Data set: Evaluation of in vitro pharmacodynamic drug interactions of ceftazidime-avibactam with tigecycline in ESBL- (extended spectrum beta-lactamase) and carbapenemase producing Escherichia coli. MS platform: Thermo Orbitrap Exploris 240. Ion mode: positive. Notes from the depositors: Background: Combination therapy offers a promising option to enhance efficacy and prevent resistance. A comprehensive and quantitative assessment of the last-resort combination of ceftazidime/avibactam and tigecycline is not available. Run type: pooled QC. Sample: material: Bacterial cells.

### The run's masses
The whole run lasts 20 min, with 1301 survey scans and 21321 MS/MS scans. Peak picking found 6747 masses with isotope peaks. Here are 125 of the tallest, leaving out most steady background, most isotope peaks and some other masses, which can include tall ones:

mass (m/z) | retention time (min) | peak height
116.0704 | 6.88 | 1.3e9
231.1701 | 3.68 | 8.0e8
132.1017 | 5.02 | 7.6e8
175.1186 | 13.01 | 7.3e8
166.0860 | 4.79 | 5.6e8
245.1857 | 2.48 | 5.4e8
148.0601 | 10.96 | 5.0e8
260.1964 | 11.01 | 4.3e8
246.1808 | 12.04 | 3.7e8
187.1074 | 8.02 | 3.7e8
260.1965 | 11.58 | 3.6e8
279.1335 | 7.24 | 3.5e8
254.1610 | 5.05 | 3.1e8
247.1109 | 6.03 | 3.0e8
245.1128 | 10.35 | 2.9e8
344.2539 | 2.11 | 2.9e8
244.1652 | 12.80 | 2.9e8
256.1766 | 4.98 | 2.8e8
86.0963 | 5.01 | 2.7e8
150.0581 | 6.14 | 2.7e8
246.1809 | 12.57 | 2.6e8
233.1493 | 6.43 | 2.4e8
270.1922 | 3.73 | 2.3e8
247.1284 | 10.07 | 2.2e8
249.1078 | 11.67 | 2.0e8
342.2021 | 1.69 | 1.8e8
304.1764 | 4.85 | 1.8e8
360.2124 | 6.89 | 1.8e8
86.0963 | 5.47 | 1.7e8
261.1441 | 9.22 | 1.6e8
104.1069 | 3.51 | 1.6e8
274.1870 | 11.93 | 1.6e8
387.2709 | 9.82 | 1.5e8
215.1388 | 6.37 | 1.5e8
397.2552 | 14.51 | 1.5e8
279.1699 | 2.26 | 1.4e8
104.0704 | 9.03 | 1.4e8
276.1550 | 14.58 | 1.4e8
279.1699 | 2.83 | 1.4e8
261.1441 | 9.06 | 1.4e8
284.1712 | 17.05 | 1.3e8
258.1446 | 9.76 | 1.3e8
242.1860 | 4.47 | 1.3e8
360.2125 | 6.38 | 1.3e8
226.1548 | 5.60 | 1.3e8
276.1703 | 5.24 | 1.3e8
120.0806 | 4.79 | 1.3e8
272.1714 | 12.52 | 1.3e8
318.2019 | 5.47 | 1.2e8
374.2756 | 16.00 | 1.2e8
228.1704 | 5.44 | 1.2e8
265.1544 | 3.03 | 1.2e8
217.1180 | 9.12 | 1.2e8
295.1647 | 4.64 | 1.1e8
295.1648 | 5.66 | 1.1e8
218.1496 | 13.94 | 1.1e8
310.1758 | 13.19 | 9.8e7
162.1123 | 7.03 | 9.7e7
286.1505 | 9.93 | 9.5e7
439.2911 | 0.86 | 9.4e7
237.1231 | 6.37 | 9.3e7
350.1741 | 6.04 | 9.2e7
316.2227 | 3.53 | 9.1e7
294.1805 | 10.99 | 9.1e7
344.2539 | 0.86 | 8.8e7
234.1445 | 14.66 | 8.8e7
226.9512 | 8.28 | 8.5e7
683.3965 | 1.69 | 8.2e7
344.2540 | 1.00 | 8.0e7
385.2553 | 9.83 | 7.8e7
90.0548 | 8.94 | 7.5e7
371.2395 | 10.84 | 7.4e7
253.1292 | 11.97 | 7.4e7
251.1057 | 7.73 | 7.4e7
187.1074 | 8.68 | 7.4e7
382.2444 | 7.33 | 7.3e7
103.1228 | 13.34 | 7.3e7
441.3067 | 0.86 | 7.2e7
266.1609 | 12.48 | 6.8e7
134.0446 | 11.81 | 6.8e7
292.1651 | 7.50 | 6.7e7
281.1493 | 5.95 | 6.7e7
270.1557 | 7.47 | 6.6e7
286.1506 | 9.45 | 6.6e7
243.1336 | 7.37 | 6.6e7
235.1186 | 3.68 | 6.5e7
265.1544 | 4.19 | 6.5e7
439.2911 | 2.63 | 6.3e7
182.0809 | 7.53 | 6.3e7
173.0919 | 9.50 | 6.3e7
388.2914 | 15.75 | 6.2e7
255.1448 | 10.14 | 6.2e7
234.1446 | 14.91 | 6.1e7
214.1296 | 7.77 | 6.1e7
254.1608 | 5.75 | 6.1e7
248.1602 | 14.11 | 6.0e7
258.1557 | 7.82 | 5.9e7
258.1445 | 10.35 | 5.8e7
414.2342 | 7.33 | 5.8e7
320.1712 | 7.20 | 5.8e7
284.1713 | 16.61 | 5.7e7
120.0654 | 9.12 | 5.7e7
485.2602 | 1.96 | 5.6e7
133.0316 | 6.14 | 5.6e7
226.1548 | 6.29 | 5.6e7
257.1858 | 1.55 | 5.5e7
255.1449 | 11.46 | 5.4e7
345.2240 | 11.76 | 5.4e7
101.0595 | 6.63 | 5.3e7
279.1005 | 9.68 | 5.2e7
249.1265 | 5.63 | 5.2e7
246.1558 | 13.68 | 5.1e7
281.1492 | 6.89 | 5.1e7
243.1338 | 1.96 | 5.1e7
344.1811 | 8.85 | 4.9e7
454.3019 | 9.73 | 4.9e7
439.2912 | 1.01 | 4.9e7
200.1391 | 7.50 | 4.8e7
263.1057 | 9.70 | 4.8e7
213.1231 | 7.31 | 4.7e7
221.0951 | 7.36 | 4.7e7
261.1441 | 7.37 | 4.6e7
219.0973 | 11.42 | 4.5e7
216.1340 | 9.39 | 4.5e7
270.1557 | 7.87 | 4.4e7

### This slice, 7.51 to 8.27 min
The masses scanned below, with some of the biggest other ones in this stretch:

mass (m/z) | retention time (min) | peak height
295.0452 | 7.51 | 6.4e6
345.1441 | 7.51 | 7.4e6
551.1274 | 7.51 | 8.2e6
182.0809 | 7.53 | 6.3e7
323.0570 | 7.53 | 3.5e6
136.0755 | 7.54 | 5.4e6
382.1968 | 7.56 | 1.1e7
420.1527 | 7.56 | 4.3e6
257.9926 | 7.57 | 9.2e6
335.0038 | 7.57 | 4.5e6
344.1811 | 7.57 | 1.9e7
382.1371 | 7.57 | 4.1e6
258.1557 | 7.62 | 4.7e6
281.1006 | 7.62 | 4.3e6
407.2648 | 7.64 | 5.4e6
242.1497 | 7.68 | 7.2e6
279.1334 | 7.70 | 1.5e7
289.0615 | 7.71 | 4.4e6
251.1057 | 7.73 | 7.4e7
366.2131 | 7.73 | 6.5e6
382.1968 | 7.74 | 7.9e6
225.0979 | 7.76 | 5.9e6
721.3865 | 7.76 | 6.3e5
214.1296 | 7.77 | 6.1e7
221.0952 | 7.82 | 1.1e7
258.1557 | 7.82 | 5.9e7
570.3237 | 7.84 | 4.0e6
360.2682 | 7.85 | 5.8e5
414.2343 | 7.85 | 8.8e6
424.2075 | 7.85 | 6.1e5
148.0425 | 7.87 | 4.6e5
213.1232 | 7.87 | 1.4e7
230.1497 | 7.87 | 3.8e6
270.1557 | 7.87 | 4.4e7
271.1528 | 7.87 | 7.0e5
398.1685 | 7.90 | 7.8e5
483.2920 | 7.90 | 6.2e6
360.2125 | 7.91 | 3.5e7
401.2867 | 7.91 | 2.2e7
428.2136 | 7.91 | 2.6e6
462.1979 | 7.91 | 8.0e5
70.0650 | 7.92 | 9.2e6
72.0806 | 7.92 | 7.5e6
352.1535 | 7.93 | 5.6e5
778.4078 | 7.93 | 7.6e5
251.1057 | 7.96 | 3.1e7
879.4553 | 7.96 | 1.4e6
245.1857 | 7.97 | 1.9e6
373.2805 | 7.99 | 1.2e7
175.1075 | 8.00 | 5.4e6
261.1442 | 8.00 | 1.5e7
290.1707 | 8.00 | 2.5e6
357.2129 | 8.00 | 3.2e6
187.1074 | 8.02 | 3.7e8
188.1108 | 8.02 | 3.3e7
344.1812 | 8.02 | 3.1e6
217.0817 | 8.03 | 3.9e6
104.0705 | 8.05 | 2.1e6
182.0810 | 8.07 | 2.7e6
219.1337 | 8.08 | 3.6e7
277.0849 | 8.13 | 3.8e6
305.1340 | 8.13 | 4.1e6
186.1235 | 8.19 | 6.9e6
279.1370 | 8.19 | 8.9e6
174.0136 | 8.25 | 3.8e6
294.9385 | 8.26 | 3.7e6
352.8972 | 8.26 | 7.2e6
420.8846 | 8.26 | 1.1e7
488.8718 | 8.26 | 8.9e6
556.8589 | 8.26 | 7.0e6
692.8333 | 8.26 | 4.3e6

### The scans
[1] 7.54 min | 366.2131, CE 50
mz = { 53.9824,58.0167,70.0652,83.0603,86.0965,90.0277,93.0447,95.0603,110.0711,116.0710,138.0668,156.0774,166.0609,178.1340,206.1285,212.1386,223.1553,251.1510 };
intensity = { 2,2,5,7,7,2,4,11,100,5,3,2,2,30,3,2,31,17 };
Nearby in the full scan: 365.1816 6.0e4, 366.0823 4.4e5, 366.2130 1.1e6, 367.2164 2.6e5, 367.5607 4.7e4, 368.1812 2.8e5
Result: C17H28N5O4+; most likely C17H27N5O4 as [M+H]+. No structure assigned. Likely class: Carboxylic acids and derivatives.
Chance of each structure for C17H27N5O4 [M+H]+: CC(C)CC(NC(=O)C(N)Cc1cnc[nH]1)C(=O)N1CCCC1C(=O)O (0.44); CCC(C)C(NC(=O)C(N)Cc1cnc[nH]1)C(=O)N1CCCC1C(=O)O (0.16); none of these (0.40)
Assigned peaks: 70.0652 = C4H8N+; 83.0603 = C4H7N2+; 86.0965 = C5H12N+; 93.0447 = C5H5N2+; 95.0603 = C5H7N2+; 110.0711 = C5H8N3+; 116.0710 = C5H10NO2+; 178.1340 = C10H16N3+; 223.1553 = C11H19N4O+

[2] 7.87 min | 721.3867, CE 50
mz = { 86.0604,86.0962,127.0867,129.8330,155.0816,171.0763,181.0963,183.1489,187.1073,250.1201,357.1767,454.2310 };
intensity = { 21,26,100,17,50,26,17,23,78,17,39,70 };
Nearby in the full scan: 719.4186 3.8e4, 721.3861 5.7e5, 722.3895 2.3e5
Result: C33H53N8O10+; most likely C33H52N8O10 as [M+H]+. No structure assigned. Likely class: Polypeptides.
Chance of each structure for C33H52N8O10 [M+H]+: CC(C)CC(NC(=O)C1CCCN1)C(=O)NCC(=O)N1CCCC1C(=O)N1CC(O)CC1C(=O)NCC(=O)N1CCCC1C(=O)NC(C)C(=O)O (in silico) (0.12); CCC(C)C(NC(=O)C1CCCN1)C(=O)NCC(=O)N1CCCC1C(=O)N1CC(O)CC1C(=O)NCC(=O)N1CCCC1C(=O)NC(C)C(=O)O (in silico) (0.03); none of these (0.85)
Assigned peaks: 86.0604 = C4H8NO+; 86.0962 = C5H12N+; 127.0867 = C6H11N2O+; 155.0816 = C7H11N2O2+; 171.0763 = C7H11N2O3+; 181.0963 = C9H13N2O2+; 183.1489 = C10H19N2O+; 187.1073 = C8H15N2O3+; 357.1767 = C15H25N4O6+

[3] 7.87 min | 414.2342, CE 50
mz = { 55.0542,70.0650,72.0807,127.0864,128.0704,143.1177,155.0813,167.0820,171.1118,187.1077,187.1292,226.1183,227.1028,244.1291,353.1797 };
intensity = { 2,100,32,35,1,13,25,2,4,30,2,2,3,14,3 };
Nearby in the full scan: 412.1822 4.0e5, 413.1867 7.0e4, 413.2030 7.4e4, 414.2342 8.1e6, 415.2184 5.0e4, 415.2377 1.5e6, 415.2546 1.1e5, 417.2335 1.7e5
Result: [M+H]+ of C18H31N5O6; a weak lead is CC(N)C(=O)NC(C(=O)NCC(=O)N1CCCC1C(=O)NC(C)C(=O)O)C(C)C or something close to it. Likely class: Polypeptides.
Chance of each structure for C18H31N5O6 [M+H]+: CC(N)C(=O)NC(C(=O)NCC(=O)N1CCCC1C(=O)NC(C)C(=O)O)C(C)C (0.39); CC(NC(=O)C1CCCN1C(=O)CNC(=O)C(C)NC(=O)C(N)C(C)C)C(=O)O (in silico) (0.03); none of these (0.58)
Assigned peaks: 70.0650 = C4H8N+; 72.0807 = C4H10N+; 127.0864 = C6H11N2O+; 143.1177 = C7H15N2O+; 155.0813 = C7H11N2O2+; 171.1118 = C8H15N2O2+; 187.1077 = C8H15N2O3+; 244.1291 = C10H18N3O4+

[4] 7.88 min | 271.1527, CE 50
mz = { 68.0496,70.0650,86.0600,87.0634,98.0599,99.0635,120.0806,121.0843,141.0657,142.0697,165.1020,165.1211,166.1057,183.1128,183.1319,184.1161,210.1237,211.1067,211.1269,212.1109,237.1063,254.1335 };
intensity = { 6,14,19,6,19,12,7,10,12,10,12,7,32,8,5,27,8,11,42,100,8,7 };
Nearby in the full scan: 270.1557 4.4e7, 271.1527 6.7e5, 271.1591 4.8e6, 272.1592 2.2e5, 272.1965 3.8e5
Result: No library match. No confident formula. Small ions: 165.1020 C9H13N2O+, 120.0806 C8H10N+, 98.0599 C5H8NO+, 86.0600 C4H8NO+, 70.0650 C4H8N+, 68.0496 C4H6N+. The spectrum may be mixed.

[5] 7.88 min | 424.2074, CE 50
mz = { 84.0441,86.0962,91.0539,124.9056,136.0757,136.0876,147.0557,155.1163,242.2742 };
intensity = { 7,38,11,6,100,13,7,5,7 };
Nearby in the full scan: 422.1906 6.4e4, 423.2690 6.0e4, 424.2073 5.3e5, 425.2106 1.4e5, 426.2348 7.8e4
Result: [M+H]+ of C20H29N3O7; a weak lead is Tyr-Glu-Ile, CCC(C)C(NC(=O)C(CCC(=O)O)NC(=O)C(N)Cc1ccc(O)cc1)C(=O)O or something close to it.
Assigned peaks: 84.0441 = C4H6NO+; 86.0962 = C5H12N+; 91.0539 = C7H7+; 136.0757 = C8H10NO+; 136.0876 = C7H10N3+; 147.0557 = C8H7N2O+

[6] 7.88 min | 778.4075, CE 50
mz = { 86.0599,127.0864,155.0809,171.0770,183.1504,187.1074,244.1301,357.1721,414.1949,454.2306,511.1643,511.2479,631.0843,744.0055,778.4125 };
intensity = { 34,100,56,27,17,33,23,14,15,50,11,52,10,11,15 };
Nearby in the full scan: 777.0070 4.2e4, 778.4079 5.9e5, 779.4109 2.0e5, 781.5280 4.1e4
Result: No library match. No confident formula. Small ions: 155.0809 C7H11N2O2+, 127.0864 C6H11N2O+, 86.0599 C4H8NO+.

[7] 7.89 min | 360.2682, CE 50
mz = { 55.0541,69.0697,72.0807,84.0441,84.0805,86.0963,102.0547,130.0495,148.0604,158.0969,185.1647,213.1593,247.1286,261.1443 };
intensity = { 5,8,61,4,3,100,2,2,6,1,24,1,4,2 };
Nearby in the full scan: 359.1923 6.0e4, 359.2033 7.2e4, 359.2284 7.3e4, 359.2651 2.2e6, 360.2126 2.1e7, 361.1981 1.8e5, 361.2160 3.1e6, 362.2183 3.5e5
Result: C17H35N4O4+; most likely C17H34N4O4 as [M+H]+. No structure assigned. What was isolated is the M+1 isotope of that ion. The spectrum may be mixed.

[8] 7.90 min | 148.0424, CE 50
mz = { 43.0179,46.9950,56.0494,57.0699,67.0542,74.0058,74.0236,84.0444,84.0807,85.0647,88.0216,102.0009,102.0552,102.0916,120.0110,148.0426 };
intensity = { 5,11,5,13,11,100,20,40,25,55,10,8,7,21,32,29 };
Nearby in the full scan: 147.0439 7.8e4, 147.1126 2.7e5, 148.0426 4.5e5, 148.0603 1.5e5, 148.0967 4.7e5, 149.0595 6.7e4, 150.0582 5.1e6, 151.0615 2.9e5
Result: C5H10NO2S+; most likely C5H9NO2S as [M+H]+. No structure assigned. The spectrum may be mixed.
Assigned peaks: 43.0179 = C2H3O+; 46.9950 = CH3S+; 56.0494 = C3H6N+ (C2H4O2S lost); 57.0699 = C4H9+ (CHNO2S lost); 67.0542 = C5H7+ (H3NO2S lost); 74.0058 = C2H4NS+ (C3H6O2 lost); 74.0236 = C2H4NO2+ (C3H6S lost); 84.0444 = C4H6NO+ (CH4OS lost); 84.0807 = C5H10N+ (O2S lost); 85.0647 = C5H9O+ (HNOS lost); 88.0216 = C3H6NS+ (C2H4O2 lost); 102.0009 = C3H4NOS+ (C2H6O lost); 102.0552 = C4H8NO2+ (CH2S lost); 120.0110 = C3H6NO2S+ (C2H4 lost); 148.0426 = C5H10NO2S+ (precursor)

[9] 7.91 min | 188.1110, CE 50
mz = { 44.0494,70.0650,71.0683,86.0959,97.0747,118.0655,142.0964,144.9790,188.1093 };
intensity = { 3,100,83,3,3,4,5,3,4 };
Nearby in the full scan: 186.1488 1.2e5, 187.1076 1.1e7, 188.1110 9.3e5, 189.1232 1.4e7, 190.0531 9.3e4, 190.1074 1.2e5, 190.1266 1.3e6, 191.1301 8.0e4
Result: [M+H]+ of C8H14N2O3; a weak lead is Alanyl-proline, CC(N)C(=O)N1CCCC1C(=O)O or something close to it. What was isolated is the M+1 isotope of that ion.

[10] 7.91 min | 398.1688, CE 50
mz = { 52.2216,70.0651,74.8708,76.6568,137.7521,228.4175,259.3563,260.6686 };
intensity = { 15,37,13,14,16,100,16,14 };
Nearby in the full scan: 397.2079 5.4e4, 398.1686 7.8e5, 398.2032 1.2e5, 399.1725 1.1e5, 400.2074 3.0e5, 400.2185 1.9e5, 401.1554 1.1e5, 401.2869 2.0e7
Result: Composition C16H29KN3O6+; not identified further. This ion alone may not settle the call. Some main peaks are unassigned, so the spectrum may be mixed.

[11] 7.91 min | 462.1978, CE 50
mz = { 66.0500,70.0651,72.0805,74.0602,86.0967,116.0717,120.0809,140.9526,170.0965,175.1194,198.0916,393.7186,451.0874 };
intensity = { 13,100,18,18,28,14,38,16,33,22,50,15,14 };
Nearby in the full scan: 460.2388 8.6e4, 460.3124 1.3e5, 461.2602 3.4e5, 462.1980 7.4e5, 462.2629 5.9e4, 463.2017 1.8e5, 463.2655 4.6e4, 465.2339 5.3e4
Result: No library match. No confident formula. Small ions: 170.0965 C12H12N+, 120.0809 C8H10N+, 86.0967 C5H12N+, 74.0602 C3H8NO+, 72.0805 C4H10N+, 70.0651 C4H8N+. Often a marker: 120.0809 (phenylalanine immonium), 86.0967 (leucine or isoleucine immonium), 70.0651 (proline immonium); isomers are possible.

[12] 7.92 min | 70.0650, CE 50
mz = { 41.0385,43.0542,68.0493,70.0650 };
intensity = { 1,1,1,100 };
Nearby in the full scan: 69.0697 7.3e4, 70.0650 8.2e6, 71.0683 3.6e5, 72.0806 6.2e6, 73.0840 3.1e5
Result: Composition C4H8N+; not identified further. May be an in-source fragment.
Assigned peaks: 41.0385 = C3H5+ (CH3N lost); 43.0542 = C3H7+ (HCN lost); 70.0650 = C4H8N+ (precursor)

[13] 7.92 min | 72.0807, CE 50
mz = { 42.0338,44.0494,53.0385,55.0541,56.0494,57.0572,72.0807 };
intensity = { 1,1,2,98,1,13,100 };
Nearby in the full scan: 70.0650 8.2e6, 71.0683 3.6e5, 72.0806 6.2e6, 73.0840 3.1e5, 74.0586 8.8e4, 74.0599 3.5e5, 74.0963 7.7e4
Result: Composition C4H10N+; not identified further. May be an in-source fragment.
Assigned peaks: 55.0541 = C4H7+ (NH3 lost); 72.0807 = C4H10N+ (precursor)

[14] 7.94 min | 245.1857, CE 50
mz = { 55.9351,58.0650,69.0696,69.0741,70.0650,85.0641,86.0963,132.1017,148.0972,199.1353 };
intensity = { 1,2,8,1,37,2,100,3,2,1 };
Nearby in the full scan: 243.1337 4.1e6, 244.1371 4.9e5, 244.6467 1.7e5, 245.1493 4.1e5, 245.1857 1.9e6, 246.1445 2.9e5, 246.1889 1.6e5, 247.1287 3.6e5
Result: [M+H]+ of C12H24N2O3; a weak lead is H-Leu-Ile-OH, CCC(C)C(NC(=O)C(N)CC(C)C)C(=O)O or something close to it. Likely class: Carboxylic acids and derivatives.
Assigned peaks: 69.0696 = C5H9+; 70.0650 = C4H8N+; 86.0963 = C5H12N+

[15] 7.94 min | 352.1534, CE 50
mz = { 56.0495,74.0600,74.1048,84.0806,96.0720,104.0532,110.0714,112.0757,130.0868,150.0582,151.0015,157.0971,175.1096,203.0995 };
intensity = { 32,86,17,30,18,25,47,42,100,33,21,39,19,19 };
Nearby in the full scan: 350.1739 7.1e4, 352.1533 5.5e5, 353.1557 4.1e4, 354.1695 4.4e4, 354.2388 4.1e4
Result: [M+H]+ of C13H25N3O6S; a weak lead is Thr-Thr-Met, CSCCC(NC(=O)C(NC(=O)C(N)C(C)O)C(C)O)C(=O)O or something close to it.
Chance of each structure for C13H25N3O6S [M+H]+: Thr-Thr-Met, CSCCC(NC(=O)C(NC(=O)C(N)C(C)O)C(C)O)C(=O)O (0.46); none of these (0.54)
Assigned peaks: 56.0495 = C3H6N+; 74.0600 = C3H8NO+; 84.0806 = C5H10N+; 104.0532 = C4H10NS+; 110.0714 = C5H8N3+; 112.0757 = C6H10NO+; 130.0868 = C6H12NO2+; 150.0582 = C5H12NO2S+; 157.0971 = C7H13N2O2+; 175.1096 = C10H13N3+•

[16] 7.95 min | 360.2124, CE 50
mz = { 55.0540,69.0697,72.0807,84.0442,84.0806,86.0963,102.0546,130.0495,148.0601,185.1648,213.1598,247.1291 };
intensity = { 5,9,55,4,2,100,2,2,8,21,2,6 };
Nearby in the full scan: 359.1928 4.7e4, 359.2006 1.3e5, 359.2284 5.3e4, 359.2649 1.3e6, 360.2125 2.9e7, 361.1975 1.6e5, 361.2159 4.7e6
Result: [M+H]+ of C16H29N3O6; a weak lead is Ile-Val-Glu, CCC(C)C(N)C(=O)NC(C(=O)NC(CCC(=O)O)C(=O)O)C(C)C or something close to it. Likely class: Polypeptides.
Chance of each structure for C16H29N3O6 [M+H]+: Ile-Val-Glu, CCC(C)C(N)C(=O)NC(C(=O)NC(CCC(=O)O)C(=O)O)C(C)C (0.30); Leu-Val-Glu, CC(C)CC(N)C(=O)NC(C(=O)NC(CCC(=O)O)C(=O)O)C(C)C (0.06); Val-Ile-Glu, CCC(C)C(NC(=O)C(N)C(C)C)C(=O)NC(CCC(=O)O)C(=O)O (0.04); none of these (0.60)
Assigned peaks: 55.0540 = C4H7+; 69.0697 = C5H9+; 72.0807 = C4H10N+; 86.0963 = C5H12N+; 148.0601 = C5H10NO4+; 185.1648 = C10H21N2O+; 247.1291 = C10H19N2O5+

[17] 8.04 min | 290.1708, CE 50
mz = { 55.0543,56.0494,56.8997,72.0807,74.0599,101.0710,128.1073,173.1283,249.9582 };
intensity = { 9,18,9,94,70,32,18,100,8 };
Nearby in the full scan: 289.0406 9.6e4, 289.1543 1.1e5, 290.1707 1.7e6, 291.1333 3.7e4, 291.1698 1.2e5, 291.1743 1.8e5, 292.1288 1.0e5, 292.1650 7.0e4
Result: [M+H]+ of C12H23N3O5; a weak lead is Thr-Val-Ala, CC(NC(=O)C(NC(=O)C(N)C(C)O)C(C)C)C(=O)O or something close to it.
Assigned peaks: 55.0543 = C4H7+; 56.0494 = C3H6N+; 72.0807 = C4H10N+; 74.0599 = C3H8NO+; 101.0710 = C4H9N2O+; 128.1073 = C7H14NO+; 173.1283 = C8H17N2O2+

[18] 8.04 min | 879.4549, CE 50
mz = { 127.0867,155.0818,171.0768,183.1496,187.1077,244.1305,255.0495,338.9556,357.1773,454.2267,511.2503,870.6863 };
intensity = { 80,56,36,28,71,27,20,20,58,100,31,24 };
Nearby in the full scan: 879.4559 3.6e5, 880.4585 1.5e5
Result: Tentative composition C39H63N10O13+.
Assigned peaks: 127.0867 = C6H11N2O+; 155.0818 = C7H11N2O2+; 171.0768 = C7H11N2O3+; 183.1496 = C10H19N2O+; 187.1077 = C8H15N2O3+; 244.1305 = C11H14N7+; 255.0495 = C11H11O7+

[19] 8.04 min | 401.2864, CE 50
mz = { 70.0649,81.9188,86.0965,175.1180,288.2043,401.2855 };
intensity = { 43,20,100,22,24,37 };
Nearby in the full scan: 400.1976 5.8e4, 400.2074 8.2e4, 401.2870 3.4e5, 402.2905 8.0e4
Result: C18H37N6O4+; most likely C18H36N6O4 as [M+H]+. No structure assigned.
Chance of each structure for C18H36N6O4 [M+H]+: Ile-Arg-Ile, CCC(C)C(N)C(=O)NC(CCCN=C(N)N)C(=O)NC(C(=O)O)C(C)CC (0.07); leucylleucylarginine, CC(C)CC(N)C(=O)NC(CC(C)C)C(=O)NC(CCCN=C(N)N)C(=O)O (0.04); CNC(C(=O)NC(CC(C)C)C(=O)NC(CCCN=C(N)N)C(=O)O)C(C)C (in silico) (0.04); isoleucylleucylarginine, CCC(C)C(N)C(=O)NC(CC(C)C)C(=O)NC(CCCN=C(N)N)C(=O)O (0.03); none of these (0.82)
Assigned peaks: 70.0649 = C4H8N+; 86.0965 = C5H12N+; 175.1180 = C6H15N4O2+; 401.2855 = C18H37N6O4+ (precursor)

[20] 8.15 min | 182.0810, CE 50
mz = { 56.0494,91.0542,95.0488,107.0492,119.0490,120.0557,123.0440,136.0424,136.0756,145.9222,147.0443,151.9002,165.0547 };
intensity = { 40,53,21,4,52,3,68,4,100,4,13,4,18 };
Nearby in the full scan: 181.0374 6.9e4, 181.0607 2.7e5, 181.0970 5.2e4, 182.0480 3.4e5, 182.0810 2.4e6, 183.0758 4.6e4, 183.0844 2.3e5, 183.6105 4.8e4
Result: Tyrosine, C9H11NO3, [M+H]+, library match (level 2). SMILES NC(Cc1ccc(O)cc1)C(=O)O.
Assigned peaks: 91.0542 = C7H7+ (C2H5NO3 lost); 95.0488 = C6H7O+ (C3H5NO2 lost); 107.0492 = C7H7O+ (C2H5NO2 lost); 119.0490 = C8H7O+ (CH5NO2 lost); 123.0440 = C7H7O2+ (C2H5NO lost); 136.0756 = C8H10NO+ (CH2O2 lost); 147.0443 = C9H7O2+ (H2O + NH3 lost); 165.0547 = C9H9O3+ (NH3 lost)

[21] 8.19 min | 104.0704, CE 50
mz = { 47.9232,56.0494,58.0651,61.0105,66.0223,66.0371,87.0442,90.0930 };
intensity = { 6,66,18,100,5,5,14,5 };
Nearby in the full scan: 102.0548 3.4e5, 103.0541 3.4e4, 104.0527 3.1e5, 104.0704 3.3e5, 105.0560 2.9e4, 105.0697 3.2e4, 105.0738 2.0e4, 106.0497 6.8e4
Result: Composition C4H10NO2+; not identified further. This scan alone may not settle the call. Some main peaks are unassigned, so the spectrum may be mixed.

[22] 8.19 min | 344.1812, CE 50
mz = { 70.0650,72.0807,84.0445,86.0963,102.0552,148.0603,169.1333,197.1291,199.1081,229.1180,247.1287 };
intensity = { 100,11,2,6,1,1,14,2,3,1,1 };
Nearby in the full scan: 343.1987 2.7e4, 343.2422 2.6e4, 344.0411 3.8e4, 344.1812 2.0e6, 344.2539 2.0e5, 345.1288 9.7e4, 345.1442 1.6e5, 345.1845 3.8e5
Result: [M+H]+ of C15H25N3O6; probably Pro-Val-Glu, CC(C)C(NC(=O)C1CCCN1)C(=O)NC(CCC(=O)O)C(=O)O or a near isomer.
Assigned peaks: 70.0650 = C4H8N+; 72.0807 = C4H10N+; 86.0963 = C5H12N+; 169.1333 = C9H17N2O+

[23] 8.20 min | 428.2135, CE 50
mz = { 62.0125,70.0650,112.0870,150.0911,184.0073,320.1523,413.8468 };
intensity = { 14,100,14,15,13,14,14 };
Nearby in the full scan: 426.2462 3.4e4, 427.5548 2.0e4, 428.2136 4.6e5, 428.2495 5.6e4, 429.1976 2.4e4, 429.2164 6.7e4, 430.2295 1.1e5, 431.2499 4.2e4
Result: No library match. No confident formula. Small ions: 150.0911 C9H12NO+, 112.0870 C5H10N3+, 70.0650 C4H8N+. Often a marker: 70.0650 (proline immonium); isomers are possible.

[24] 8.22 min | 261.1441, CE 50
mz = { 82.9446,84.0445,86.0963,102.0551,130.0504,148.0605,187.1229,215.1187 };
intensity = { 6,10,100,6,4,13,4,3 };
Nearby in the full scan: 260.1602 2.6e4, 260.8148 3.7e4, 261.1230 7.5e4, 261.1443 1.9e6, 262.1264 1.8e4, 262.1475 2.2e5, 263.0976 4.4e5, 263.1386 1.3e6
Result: [M+H]+ of C11H20N2O5; probably Leu-Glu, CC(C)CC(N)C(=O)NC(CCC(=O)O)C(=O)O or a near isomer. Likely class: Carboxylic acids and derivatives.
Assigned peaks: 84.0445 = C4H6NO+; 86.0963 = C5H12N+; 102.0551 = C4H8NO2+; 130.0504 = C5H8NO3+; 148.0605 = C5H10NO4+

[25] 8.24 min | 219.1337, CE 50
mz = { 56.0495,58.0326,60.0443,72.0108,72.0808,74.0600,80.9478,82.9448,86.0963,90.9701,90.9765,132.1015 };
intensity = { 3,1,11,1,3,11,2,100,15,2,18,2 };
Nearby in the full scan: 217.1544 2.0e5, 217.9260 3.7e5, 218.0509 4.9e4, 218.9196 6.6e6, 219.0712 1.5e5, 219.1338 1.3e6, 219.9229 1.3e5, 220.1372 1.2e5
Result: C9H19N2O4+; most likely C9H18N2O4 as [M+H]+. No structure assigned. Some main peaks are unassigned, so the spectrum may be mixed. The spectrum may be mixed.

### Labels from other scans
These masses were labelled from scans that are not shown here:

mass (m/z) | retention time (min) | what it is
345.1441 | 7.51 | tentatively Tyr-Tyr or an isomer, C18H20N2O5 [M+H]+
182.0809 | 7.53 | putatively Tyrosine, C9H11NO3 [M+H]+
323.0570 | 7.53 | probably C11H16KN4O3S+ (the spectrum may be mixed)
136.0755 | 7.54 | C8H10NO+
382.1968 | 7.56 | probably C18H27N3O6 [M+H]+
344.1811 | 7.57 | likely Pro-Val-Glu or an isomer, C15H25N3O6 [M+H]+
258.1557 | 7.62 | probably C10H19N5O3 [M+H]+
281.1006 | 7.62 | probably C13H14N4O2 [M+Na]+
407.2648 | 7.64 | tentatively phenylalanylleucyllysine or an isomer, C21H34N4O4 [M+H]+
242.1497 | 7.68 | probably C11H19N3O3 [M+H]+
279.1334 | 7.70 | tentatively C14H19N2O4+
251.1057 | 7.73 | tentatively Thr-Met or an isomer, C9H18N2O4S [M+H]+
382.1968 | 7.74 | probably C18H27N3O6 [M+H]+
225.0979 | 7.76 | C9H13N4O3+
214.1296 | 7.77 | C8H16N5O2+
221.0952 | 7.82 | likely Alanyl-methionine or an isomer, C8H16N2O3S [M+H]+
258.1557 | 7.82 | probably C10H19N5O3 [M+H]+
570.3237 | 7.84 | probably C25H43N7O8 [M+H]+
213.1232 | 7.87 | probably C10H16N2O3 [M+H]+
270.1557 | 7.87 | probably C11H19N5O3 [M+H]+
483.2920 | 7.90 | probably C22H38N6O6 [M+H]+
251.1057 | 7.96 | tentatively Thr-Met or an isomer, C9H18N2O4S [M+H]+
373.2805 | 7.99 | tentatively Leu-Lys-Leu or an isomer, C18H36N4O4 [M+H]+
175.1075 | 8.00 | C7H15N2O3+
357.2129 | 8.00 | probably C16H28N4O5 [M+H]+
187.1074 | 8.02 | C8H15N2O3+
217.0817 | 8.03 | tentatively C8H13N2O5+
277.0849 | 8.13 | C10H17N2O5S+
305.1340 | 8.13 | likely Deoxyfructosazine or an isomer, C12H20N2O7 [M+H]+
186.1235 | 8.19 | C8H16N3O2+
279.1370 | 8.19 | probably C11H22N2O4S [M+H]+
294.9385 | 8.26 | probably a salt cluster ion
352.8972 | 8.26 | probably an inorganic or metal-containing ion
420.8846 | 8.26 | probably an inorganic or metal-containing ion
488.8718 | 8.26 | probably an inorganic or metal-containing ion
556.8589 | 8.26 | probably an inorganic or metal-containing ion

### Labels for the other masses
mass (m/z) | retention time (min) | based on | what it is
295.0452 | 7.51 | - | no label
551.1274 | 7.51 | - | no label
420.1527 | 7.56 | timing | probably [M+K]+ of the molecule that gives 382.1968 (C18H27N3O6)
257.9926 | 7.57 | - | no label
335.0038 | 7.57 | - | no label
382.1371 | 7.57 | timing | probably [M+K]+ of the molecule that gives 344.1811 (likely Pro-Val-Glu or an isomer)
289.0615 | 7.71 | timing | probably [M+K]+ of the molecule that gives 251.1057 (tentatively Thr-Met or an isomer)
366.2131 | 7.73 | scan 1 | probably C17H27N5O4 [M+H]+
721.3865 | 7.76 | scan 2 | probably C33H52N8O10 [M+H]+
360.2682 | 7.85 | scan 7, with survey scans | probably an isotope peak of 359.2649
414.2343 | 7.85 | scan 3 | tentatively CC(N)C(=O)NC(C(=O)NCC(=O)N1CCCC1C(=O)NC(C)C(=O)O)C(C)C or an isomer, C18H31N5O6 [M+H]+
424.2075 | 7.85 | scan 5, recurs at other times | tentatively Tyr-Glu-Ile or an isomer, C20H29N3O7 [M+H]+ (perhaps background, or a peak's tail)
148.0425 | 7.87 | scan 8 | probably C5H9NO2S [M+H]+ (the spectrum may be mixed)
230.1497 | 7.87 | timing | probably [M+NH4]+ of the molecule that gives 213.1232 (C10H16N2O3)
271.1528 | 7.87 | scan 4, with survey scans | probably an isotope peak of 270.1557
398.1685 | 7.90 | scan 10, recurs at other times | probably C16H29KN3O6+ (the spectrum may be mixed) (perhaps background, or a peak's tail)
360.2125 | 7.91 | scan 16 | tentatively Ile-Val-Glu or an isomer, C16H29N3O6 [M+H]+
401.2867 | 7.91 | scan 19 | probably C18H36N6O4 [M+H]+
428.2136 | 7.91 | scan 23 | no label
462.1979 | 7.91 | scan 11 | no label
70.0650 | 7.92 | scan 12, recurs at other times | C4H8N+ (perhaps background, or a peak's tail)
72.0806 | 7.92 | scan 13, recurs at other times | C4H10N+ (perhaps background, or a peak's tail)
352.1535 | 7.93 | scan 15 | tentatively Thr-Thr-Met or an isomer, C13H25N3O6S [M+H]+
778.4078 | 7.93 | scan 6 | no label
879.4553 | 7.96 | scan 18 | tentatively C39H63N10O13+
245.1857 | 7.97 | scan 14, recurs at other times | tentatively H-Leu-Ile-OH or an isomer, C12H24N2O3 [M+H]+ (perhaps background, or a peak's tail)
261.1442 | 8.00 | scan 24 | likely Leu-Glu or an isomer, C11H20N2O5 [M+H]+
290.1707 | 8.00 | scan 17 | tentatively Thr-Val-Ala or an isomer, C12H23N3O5 [M+H]+
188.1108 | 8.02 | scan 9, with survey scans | probably an isotope peak of 187.1074
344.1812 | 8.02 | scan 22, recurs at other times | likely Pro-Val-Glu or an isomer, C15H25N3O6 [M+H]+ (perhaps background, or a peak's tail)
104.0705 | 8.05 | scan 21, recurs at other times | probably C4H10NO2+ (the spectrum may be mixed) (perhaps background, or a peak's tail)
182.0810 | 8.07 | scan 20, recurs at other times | putatively Tyrosine, C9H11NO3 [M+H]+ (perhaps background, or a peak's tail)
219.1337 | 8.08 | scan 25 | probably C9H18N2O4 [M+H]+ (the spectrum may be mixed)
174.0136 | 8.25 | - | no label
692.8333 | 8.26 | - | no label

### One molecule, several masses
- At 7.56 min, 2 masses probably come from one molecule, C18H27N3O6: 382.1968 [M+H]+ and 420.1527 [M+K]+.
- At 7.57 min, 2 masses probably come from one molecule, likely Pro-Val-Glu or an isomer (C15H25N3O6): 344.1811 [M+H]+ and 382.1371 [M+K]+.
- At 7.73 min, 2 masses probably come from one molecule, tentatively Thr-Met or an isomer (C9H18N2O4S): 251.1057 [M+H]+ and 289.0615 [M+K]+.
- At 7.87 min, 2 masses probably come from one molecule, C10H16N2O3: 213.1232 [M+H]+ and 230.1497 [M+NH4]+.